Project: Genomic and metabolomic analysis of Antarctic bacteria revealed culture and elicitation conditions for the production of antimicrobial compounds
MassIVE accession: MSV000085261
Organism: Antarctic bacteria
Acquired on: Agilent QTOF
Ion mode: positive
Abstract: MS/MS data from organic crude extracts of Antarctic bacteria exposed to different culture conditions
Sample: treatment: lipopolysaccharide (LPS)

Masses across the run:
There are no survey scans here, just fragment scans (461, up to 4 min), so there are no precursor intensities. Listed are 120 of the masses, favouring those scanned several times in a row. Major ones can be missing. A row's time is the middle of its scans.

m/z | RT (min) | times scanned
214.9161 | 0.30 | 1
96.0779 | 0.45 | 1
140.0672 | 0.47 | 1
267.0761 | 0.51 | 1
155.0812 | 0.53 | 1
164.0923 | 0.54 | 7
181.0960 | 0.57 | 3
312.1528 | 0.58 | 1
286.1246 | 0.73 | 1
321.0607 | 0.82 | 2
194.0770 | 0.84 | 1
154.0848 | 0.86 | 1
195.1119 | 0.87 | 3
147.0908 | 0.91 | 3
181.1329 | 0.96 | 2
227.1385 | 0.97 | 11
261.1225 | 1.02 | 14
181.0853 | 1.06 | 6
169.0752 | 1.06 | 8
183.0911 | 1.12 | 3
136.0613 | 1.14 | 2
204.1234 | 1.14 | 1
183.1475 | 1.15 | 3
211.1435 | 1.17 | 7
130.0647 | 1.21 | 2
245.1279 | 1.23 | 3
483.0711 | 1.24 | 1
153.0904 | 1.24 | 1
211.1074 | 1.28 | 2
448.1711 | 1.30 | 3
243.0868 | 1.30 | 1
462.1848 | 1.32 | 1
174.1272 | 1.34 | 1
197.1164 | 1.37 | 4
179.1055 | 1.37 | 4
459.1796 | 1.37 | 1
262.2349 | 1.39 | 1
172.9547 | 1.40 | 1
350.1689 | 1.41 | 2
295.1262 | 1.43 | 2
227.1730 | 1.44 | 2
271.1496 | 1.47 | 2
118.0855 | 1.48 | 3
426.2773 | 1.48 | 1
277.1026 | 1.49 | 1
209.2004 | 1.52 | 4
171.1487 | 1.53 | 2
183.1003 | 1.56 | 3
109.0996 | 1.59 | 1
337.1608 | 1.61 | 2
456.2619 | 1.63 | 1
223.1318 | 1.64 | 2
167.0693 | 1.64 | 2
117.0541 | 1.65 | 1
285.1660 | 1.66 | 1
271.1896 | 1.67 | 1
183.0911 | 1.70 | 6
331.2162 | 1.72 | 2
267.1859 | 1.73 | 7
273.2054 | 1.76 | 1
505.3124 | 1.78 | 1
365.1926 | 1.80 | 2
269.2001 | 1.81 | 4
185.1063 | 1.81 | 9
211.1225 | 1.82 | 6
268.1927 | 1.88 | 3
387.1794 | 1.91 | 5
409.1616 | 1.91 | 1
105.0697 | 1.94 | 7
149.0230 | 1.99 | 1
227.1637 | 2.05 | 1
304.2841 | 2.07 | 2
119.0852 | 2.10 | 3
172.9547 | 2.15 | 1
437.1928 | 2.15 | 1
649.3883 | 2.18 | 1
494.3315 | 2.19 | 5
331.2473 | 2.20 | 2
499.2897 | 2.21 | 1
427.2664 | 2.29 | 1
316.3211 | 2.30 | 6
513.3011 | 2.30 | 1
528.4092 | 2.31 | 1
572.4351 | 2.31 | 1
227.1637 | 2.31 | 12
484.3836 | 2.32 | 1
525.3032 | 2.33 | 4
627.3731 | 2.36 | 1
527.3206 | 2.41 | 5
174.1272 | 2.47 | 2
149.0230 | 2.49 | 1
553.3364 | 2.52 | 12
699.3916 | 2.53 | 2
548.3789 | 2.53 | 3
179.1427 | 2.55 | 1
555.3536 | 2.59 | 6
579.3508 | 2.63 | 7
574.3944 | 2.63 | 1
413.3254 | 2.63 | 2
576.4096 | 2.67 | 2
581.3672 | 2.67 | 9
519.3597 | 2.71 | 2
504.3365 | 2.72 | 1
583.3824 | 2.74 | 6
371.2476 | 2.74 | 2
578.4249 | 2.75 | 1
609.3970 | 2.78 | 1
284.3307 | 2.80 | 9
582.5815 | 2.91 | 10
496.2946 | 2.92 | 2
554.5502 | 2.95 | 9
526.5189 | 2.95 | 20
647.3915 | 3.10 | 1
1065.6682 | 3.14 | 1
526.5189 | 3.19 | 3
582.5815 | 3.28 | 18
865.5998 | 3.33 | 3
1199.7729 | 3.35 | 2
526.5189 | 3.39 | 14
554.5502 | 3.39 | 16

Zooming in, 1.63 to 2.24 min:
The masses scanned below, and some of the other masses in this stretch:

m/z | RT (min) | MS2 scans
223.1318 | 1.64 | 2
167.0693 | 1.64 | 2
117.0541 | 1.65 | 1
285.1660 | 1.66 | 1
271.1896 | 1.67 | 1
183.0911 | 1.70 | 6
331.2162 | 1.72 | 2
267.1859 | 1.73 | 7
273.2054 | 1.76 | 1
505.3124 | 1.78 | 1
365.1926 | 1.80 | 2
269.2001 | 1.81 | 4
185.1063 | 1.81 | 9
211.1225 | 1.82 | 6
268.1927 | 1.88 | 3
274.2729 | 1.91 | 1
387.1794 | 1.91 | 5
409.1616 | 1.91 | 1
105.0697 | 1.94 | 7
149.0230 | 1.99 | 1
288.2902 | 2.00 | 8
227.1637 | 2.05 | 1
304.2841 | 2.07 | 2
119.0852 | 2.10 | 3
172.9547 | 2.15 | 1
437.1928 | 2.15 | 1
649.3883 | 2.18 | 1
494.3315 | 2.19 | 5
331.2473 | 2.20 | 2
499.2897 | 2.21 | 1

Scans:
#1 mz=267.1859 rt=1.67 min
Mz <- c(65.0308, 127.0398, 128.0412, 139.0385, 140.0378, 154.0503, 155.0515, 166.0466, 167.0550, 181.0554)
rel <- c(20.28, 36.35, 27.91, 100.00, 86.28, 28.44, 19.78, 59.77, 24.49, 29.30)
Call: Tentative composition C18H23N2+. This scan alone may not settle the call. Much of the strong signal is not assigned to this ion.

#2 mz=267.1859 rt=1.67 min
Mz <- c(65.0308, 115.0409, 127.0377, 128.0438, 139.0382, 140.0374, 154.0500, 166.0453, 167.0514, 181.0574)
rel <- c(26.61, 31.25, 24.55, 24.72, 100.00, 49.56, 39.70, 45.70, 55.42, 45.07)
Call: Tentative composition C18H23N2+. This scan alone may not settle the call. Much of the strong signal is not assigned to this ion.

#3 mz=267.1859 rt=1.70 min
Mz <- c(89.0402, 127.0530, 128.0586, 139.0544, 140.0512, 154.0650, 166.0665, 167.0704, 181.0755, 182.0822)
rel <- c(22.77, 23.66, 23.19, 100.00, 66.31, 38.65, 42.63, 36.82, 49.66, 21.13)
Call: Likely calcium adduct ion: CaC14H29NO+.

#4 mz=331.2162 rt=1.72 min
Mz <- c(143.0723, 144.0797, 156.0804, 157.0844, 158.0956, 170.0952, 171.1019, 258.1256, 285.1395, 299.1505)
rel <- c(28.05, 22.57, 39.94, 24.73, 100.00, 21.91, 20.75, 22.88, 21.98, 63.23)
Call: Tentatively CN1C(=CC2=[N+](C)c3ccccc3C2(C)C)C(C)(C)c2ccccc21 (C23H27N2, [M]+).
Chance of each structure for C23H27N2 [M]+: CN1C(=CC2=[N+](C)c3ccccc3C2(C)C)C(C)(C)c2ccccc21 (0.60) | other (0.40)
Peak formulas, by exact mass: 258.1256 C19H16N+ loss of C4H11N | 170.0952 C12H12N+ loss of C11H15N | 158.0956 C11H12N+ loss of C12H15N | 156.0804 C11H10N+ loss of C12H17N | 144.0797 C10H10N+ loss of C13H17N

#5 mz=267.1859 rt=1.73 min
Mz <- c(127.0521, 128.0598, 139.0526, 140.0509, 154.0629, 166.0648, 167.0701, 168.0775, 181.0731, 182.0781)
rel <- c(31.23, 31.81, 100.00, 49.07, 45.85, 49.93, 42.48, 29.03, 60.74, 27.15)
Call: Likely calcium adduct ion: CaC14H29NO+.

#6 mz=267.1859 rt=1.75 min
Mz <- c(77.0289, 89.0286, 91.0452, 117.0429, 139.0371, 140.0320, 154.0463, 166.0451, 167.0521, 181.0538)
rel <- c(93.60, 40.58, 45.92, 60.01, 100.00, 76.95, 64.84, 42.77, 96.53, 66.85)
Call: Tentative composition C18H23N2+. This scan alone may not settle the call. Much of the strong signal is not assigned to this ion.

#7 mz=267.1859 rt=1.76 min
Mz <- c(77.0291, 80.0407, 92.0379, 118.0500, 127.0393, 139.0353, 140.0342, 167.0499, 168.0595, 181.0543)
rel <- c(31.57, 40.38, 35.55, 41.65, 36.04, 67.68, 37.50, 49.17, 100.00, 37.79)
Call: Tentative composition C18H23N2+. This scan alone may not settle the call. Much of the strong signal is not assigned to this ion.

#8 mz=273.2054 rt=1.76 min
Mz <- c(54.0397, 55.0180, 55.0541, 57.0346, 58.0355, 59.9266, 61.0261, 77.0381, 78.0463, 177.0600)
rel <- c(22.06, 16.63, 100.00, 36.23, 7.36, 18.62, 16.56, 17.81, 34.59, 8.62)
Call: Fragments with one fitting formula: 57.0346 C3H5O+, 55.0541 C4H7+, 55.0180 C3H3O+. Ranked ion formulas (unconfirmed): C15H29O4+, score 0.44.

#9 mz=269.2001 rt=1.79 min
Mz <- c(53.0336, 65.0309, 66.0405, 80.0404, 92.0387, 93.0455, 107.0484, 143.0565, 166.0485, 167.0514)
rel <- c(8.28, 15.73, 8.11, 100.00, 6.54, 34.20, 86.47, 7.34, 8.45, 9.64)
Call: Composition C18H25N2+; not identified further. This scan alone may not settle the call. Much of the strong signal is not assigned to this ion.

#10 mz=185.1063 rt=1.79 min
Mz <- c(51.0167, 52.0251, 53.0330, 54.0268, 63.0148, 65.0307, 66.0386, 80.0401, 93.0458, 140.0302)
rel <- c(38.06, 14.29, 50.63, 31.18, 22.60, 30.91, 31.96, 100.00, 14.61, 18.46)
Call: Composition C12H13N2+; not identified further. This scan alone may not settle the call. Much of the strong signal is not assigned to this ion.

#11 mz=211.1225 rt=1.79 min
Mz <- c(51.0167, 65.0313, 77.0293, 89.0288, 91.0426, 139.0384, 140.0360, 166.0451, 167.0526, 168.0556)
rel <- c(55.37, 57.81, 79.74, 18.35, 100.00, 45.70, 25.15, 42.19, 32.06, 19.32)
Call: Tentative composition C14H15N2+. This scan alone may not settle the call. Much of the strong signal is not assigned to this ion.

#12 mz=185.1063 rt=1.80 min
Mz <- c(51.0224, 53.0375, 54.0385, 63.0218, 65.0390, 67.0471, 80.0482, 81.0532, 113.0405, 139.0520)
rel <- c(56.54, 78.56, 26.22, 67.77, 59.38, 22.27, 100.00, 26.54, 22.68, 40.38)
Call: Likely formula C12H12N2 ([M+H]+, ion C12H13N2+).
Peak formulas, by exact mass: 80.0482 C5H6N+ loss of C7H7N | 65.0390 C5H5+ loss of C7H8N2 | 63.0218 C5H3+ loss of C7H10N2 | 53.0375 C4H5+ loss of C8H8N2 | 51.0224 C4H3+ loss of C8H10N2

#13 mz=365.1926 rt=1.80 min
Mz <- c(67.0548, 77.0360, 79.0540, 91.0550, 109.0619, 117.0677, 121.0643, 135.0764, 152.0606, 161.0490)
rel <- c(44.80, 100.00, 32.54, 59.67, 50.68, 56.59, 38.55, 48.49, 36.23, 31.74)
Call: Fragments with one fitting formula: 67.0548 C5H7+.

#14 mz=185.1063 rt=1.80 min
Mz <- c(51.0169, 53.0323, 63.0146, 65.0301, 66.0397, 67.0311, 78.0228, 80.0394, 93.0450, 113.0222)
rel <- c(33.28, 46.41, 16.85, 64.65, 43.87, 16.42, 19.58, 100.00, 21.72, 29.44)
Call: Composition C12H13N2+; not identified further. This scan alone may not settle the call. Much of the strong signal is not assigned to this ion.

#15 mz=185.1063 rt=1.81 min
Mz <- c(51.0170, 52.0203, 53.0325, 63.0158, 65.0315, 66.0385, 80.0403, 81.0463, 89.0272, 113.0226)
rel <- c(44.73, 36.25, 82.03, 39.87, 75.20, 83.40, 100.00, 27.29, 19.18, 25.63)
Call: Tentative composition C12H13N2+. This scan alone may not settle the call. Much of the strong signal is not assigned to this ion.

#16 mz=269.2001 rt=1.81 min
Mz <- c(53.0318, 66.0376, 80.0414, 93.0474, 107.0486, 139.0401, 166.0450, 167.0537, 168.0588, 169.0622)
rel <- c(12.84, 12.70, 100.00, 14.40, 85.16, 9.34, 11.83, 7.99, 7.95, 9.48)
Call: Composition C18H25N2+; not identified further. This scan alone may not settle the call. Much of the strong signal is not assigned to this ion.

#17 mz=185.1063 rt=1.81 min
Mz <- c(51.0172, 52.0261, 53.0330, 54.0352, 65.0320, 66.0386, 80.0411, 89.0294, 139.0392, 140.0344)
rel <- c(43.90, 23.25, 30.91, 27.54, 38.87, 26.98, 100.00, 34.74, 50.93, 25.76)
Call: Composition C12H13N2+; not identified further. This scan alone may not settle the call. Much of the strong signal is not assigned to this ion.

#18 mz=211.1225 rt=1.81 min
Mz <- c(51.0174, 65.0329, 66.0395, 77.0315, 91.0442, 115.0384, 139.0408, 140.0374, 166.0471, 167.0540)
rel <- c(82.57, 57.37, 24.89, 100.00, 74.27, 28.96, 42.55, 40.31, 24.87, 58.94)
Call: Tentative composition C14H15N2+. This scan alone may not settle the call. Much of the strong signal is not assigned to this ion.

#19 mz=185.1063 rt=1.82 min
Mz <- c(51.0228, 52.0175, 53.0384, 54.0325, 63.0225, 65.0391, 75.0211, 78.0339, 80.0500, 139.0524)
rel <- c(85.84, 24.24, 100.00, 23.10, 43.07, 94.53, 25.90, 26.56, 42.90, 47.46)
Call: Likely formula C12H12N2 ([M+H]+, ion C12H13N2+).
Peak formulas, by exact mass: 139.0524 C11H7+ loss of CH6N2 | 80.0500 C5H6N+ loss of C7H7N | 78.0339 C5H4N+ loss of C7H9N | 65.0391 C5H5+ loss of C7H8N2 | 63.0225 C5H3+ loss of C7H10N2 | 54.0325 C3H4N+ loss of C9H9N | 53.0384 C4H5+ loss of C8H8N2 | 52.0175 C3H2N+ loss of C9H11N | 51.0228 C4H3+ loss of C8H10N2

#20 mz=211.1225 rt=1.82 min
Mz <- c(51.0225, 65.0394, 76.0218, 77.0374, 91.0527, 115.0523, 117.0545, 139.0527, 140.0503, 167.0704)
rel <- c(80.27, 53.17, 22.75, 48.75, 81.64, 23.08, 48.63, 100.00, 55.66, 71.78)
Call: Likely formula C14H14N2 ([M+H]+, ion C14H15N2+).
Chance of each structure for C14H14N2 [M+H]+: N,N-diphenylaziridin-1-amine, c1ccc(N(c2ccccc2)N2CC2)cc1 (0.07) | 2-ethenyl-1,1-diphenylhydrazine, C=CNN(c1ccccc1)c1ccccc1 (0.05) | other (0.88)
Peak formulas, by exact mass: 140.0503 C10H6N+ loss of C4H9N | 139.0527 C11H7+ loss of C3H8N2 | 115.0523 C9H7+ loss of C5H8N2 | 91.0527 C7H7+ loss of C7H8N2 | 77.0374 C6H5+ loss of C8H10N2 | 65.0394 C5H5+ loss of C9H10N2 | 51.0225 C4H3+ loss of C10H12N2

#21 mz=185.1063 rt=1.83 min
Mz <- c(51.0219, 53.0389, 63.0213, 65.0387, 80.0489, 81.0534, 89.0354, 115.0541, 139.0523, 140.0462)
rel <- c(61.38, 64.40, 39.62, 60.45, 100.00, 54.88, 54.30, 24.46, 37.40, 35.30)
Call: Likely formula C12H12N2 ([M+H]+, ion C12H13N2+).
Peak formulas, by exact mass: 139.0523 C11H7+ loss of CH6N2 | 115.0541 C9H7+ loss of C3H6N2 | 80.0489 C5H6N+ loss of C7H7N | 65.0387 C5H5+ loss of C7H8N2 | 63.0213 C5H3+ loss of C7H10N2 | 53.0389 C4H5+ loss of C8H8N2 | 51.0219 C4H3+ loss of C8H10N2

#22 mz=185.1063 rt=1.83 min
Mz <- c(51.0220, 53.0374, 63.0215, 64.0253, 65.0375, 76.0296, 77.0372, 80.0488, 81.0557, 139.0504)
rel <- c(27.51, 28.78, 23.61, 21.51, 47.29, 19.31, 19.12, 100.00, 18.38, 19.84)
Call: Likely formula C12H12N2 ([M+H]+, ion C12H13N2+).
Peak formulas, by exact mass: 80.0488 C5H6N+ loss of C7H7N | 77.0372 C6H5+ loss of C6H8N2 | 65.0375 C5H5+ loss of C7H8N2 | 63.0215 C5H3+ loss of C7H10N2 | 53.0374 C4H5+ loss of C8H8N2 | 51.0220 C4H3+ loss of C8H10N2

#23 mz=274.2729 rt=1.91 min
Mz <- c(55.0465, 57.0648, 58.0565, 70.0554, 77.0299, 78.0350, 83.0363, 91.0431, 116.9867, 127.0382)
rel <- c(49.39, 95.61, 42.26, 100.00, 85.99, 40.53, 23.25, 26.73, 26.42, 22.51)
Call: Tentative composition C16H36NO2+. This scan alone may not settle the call. Much of the strong signal is not assigned to this ion.

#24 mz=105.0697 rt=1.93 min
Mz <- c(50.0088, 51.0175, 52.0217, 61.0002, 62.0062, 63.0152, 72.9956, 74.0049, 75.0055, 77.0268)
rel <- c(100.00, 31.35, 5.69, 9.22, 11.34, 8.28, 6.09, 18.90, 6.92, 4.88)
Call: Composition C8H9+; not identified further. Much of the strong signal is not assigned to this ion.

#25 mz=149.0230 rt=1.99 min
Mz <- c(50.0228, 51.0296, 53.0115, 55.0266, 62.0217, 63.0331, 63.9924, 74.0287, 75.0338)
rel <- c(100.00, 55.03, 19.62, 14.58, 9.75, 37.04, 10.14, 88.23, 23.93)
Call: Tentative composition C8H5O3+. Much of the strong signal is not assigned to this ion.

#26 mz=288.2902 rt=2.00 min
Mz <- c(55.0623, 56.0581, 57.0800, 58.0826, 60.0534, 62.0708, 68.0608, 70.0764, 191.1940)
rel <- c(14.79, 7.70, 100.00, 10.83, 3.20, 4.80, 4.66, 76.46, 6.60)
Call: Composition C17H38NO2+; not identified further. This scan alone may not settle the call. Much of the strong signal is not assigned to this ion.

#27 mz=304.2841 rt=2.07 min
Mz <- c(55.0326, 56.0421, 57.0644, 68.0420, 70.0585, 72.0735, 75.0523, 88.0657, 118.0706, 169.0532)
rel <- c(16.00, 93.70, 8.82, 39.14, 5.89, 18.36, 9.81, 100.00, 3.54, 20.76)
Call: Tentative composition C17H38NO3+. This ion alone may not settle the call. Much of the strong signal is not assigned to this ion.

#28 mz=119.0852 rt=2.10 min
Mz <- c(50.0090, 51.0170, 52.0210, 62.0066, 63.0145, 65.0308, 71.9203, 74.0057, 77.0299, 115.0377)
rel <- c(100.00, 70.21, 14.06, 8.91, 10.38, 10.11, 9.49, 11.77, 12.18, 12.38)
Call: Composition C9H11+; not identified further. Much of the strong signal is not assigned to this ion.

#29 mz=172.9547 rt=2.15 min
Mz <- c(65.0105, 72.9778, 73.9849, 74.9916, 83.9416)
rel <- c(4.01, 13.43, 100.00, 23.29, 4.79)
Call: Reads as inorganic or metal-containing ion.

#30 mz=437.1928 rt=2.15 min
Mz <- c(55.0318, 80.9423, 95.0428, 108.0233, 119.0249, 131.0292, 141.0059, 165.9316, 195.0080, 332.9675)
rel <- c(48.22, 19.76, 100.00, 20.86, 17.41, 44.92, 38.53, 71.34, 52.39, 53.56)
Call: Tentative composition C24H30NaO6+. This scan alone may not settle the call. Much of the strong signal is not assigned to this ion.

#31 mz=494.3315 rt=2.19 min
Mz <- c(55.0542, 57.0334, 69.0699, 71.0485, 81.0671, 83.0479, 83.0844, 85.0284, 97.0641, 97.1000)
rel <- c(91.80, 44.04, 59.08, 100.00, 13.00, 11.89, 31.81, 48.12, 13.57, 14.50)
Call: Likely formula C24H44O9 ([M+NH4]+, ion C24H48NO9+).
Peak formulas, by exact mass: 97.1000 C7H13+ | 97.0641 C6H9O+ | 85.0284 C4H5O2+ | 83.0844 C6H11+ | 83.0479 C5H7O+ | 71.0485 C4H7O+ | 69.0699 C5H9+ | 57.0334 C3H5O+ | 55.0542 C4H7+

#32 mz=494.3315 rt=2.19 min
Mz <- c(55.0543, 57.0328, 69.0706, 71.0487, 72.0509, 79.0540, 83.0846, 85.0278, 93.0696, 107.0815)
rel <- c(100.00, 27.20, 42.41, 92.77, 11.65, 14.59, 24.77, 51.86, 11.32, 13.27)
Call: Likely formula C24H44O9 ([M+NH4]+, ion C24H48NO9+).
Peak formulas, by exact mass: 93.0696 C7H9+ | 85.0278 C4H5O2+ | 83.0846 C6H11+ | 79.0540 C6H7+ | 71.0487 C4H7O+ | 69.0706 C5H9+ | 57.0328 C3H5O+ | 55.0543 C4H7+

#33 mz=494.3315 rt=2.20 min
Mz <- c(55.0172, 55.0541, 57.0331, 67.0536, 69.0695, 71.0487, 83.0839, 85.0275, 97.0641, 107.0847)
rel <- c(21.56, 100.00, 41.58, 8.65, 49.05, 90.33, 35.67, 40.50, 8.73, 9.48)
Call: Likely formula C24H44O9 ([M+NH4]+, ion C24H48NO9+).
Peak formulas, by exact mass: 107.0847 C8H11+ | 97.0641 C6H9O+ | 85.0275 C4H5O2+ | 83.0839 C6H11+ | 71.0487 C4H7O+ | 69.0695 C5H9+ | 67.0536 C5H7+ | 57.0331 C3H5O+ | 55.0541 C4H7+ | 55.0172 C3H3O+

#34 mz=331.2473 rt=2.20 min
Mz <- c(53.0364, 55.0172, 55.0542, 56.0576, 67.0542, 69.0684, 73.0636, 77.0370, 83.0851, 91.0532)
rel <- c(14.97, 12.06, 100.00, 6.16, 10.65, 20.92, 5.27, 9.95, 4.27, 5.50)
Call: Likely formula C18H34O5 ([M+H]+, ion C18H35O5+).
Chance of each structure for C18H34O5 [M+H]+: 9-(9-hydroxynonoxy)-9-oxononanoic acid, O=C(O)CCCCCCCC(=O)OCCCCCCCCCO (0.10) | 9-(9-hydroxynonanoyloxy)nonanoic acid, O=C(O)CCCCCCCCOC(=O)CCCCCCCCO (0.06) | 10-(8-hydroxyoctoxy)-10-oxodecanoic acid, O=C(O)CCCCCCCCC(=O)OCCCCCCCCO (0.06) | O=C(O)CCCCCCC(=O)OCCCCCCCCCCO (in silico) (0.04) | other (0.74)
Peak formulas, by exact mass: 91.0532 C7H7+ | 83.0851 C6H11+ | 77.0370 C6H5+ | 73.0636 C4H9O+ | 69.0684 C5H9+ | 67.0542 C5H7+ | 55.0542 C4H7+ | 55.0172 C3H3O+

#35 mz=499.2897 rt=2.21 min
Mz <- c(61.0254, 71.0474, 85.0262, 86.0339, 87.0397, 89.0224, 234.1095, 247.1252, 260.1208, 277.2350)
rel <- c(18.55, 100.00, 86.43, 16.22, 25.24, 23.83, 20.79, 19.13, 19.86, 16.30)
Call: Elutes with scan 31, and the two masses fit one molecule, C24H44O9, as [M+NH4]+ there and [M+Na]+ here. That would make the ion C24H44NaO9+.
Peak formulas, by exact mass: 277.2350 C15H33O4+ | 89.0224 C3H5O3+ | 85.0262 C2H6NaO2+ | 71.0474 C4H7O+

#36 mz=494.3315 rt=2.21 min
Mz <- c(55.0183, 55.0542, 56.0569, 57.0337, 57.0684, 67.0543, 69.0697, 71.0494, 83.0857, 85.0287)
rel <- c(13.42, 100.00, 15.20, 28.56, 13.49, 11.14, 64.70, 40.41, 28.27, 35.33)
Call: Likely formula C24H44O9 ([M+NH4]+, ion C24H48NO9+).
Peak formulas, by exact mass: 85.0287 C4H5O2+ | 83.0857 C6H11+ | 71.0494 C4H7O+ | 69.0697 C5H9+ | 67.0543 C5H7+ | 57.0684 C4H9+ | 57.0337 C3H5O+ | 55.0542 C4H7+ | 55.0183 C3H3O+

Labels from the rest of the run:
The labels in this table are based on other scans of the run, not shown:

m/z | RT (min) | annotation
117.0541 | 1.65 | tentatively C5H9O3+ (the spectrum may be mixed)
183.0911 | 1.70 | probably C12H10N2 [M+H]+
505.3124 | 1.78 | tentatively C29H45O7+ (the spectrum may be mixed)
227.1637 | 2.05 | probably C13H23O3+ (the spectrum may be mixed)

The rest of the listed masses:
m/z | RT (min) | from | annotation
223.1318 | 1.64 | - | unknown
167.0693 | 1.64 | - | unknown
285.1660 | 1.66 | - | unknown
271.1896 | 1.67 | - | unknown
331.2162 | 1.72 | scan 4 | tentatively CN1C(=CC2=[N+](C)c3ccccc3C2(C)C)C(C)(C)c2ccccc21, C23H27N2 [M]+, usually a lab contaminant
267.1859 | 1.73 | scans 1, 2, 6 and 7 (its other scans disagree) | tentatively C18H23N2+ (the spectrum may be mixed)
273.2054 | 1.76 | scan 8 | unknown
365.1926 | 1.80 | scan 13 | unknown
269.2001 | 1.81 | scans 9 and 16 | probably C18H25N2+ (the spectrum may be mixed)
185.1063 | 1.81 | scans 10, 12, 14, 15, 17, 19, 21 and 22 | probably C12H12N2 [M+H]+
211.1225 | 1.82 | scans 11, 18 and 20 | probably C14H14N2 [M+H]+
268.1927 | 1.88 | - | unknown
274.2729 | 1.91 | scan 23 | tentatively C16H36NO2+ (the spectrum may be mixed)
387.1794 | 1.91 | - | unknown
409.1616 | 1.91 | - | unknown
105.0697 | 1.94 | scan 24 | probably C8H9+ (the spectrum may be mixed)
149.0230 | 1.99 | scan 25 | tentatively C8H5O3+ (the spectrum may be mixed)
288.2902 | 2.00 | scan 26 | probably C17H38NO2+ (the spectrum may be mixed)
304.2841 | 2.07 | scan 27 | tentatively C17H38NO3+ (the spectrum may be mixed)
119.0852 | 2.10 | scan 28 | probably C9H11+ (the spectrum may be mixed)
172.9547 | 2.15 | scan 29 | probably an inorganic or metal-containing ion
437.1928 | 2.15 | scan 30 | tentatively C24H30NaO6+ (the spectrum may be mixed)
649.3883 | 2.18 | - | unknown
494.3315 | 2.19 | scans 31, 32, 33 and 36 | probably C24H44O9 [M+NH4]+
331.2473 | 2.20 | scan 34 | probably C18H34O5 [M+H]+
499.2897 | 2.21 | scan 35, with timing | probably [M+Na]+ of the molecule that gives 494.3315 (C24H44O9)

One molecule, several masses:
- At 2.19 min, 2 masses probably come from one molecule, C24H44O9: 494.3315 [M+NH4]+ and 499.2897 [M+Na]+.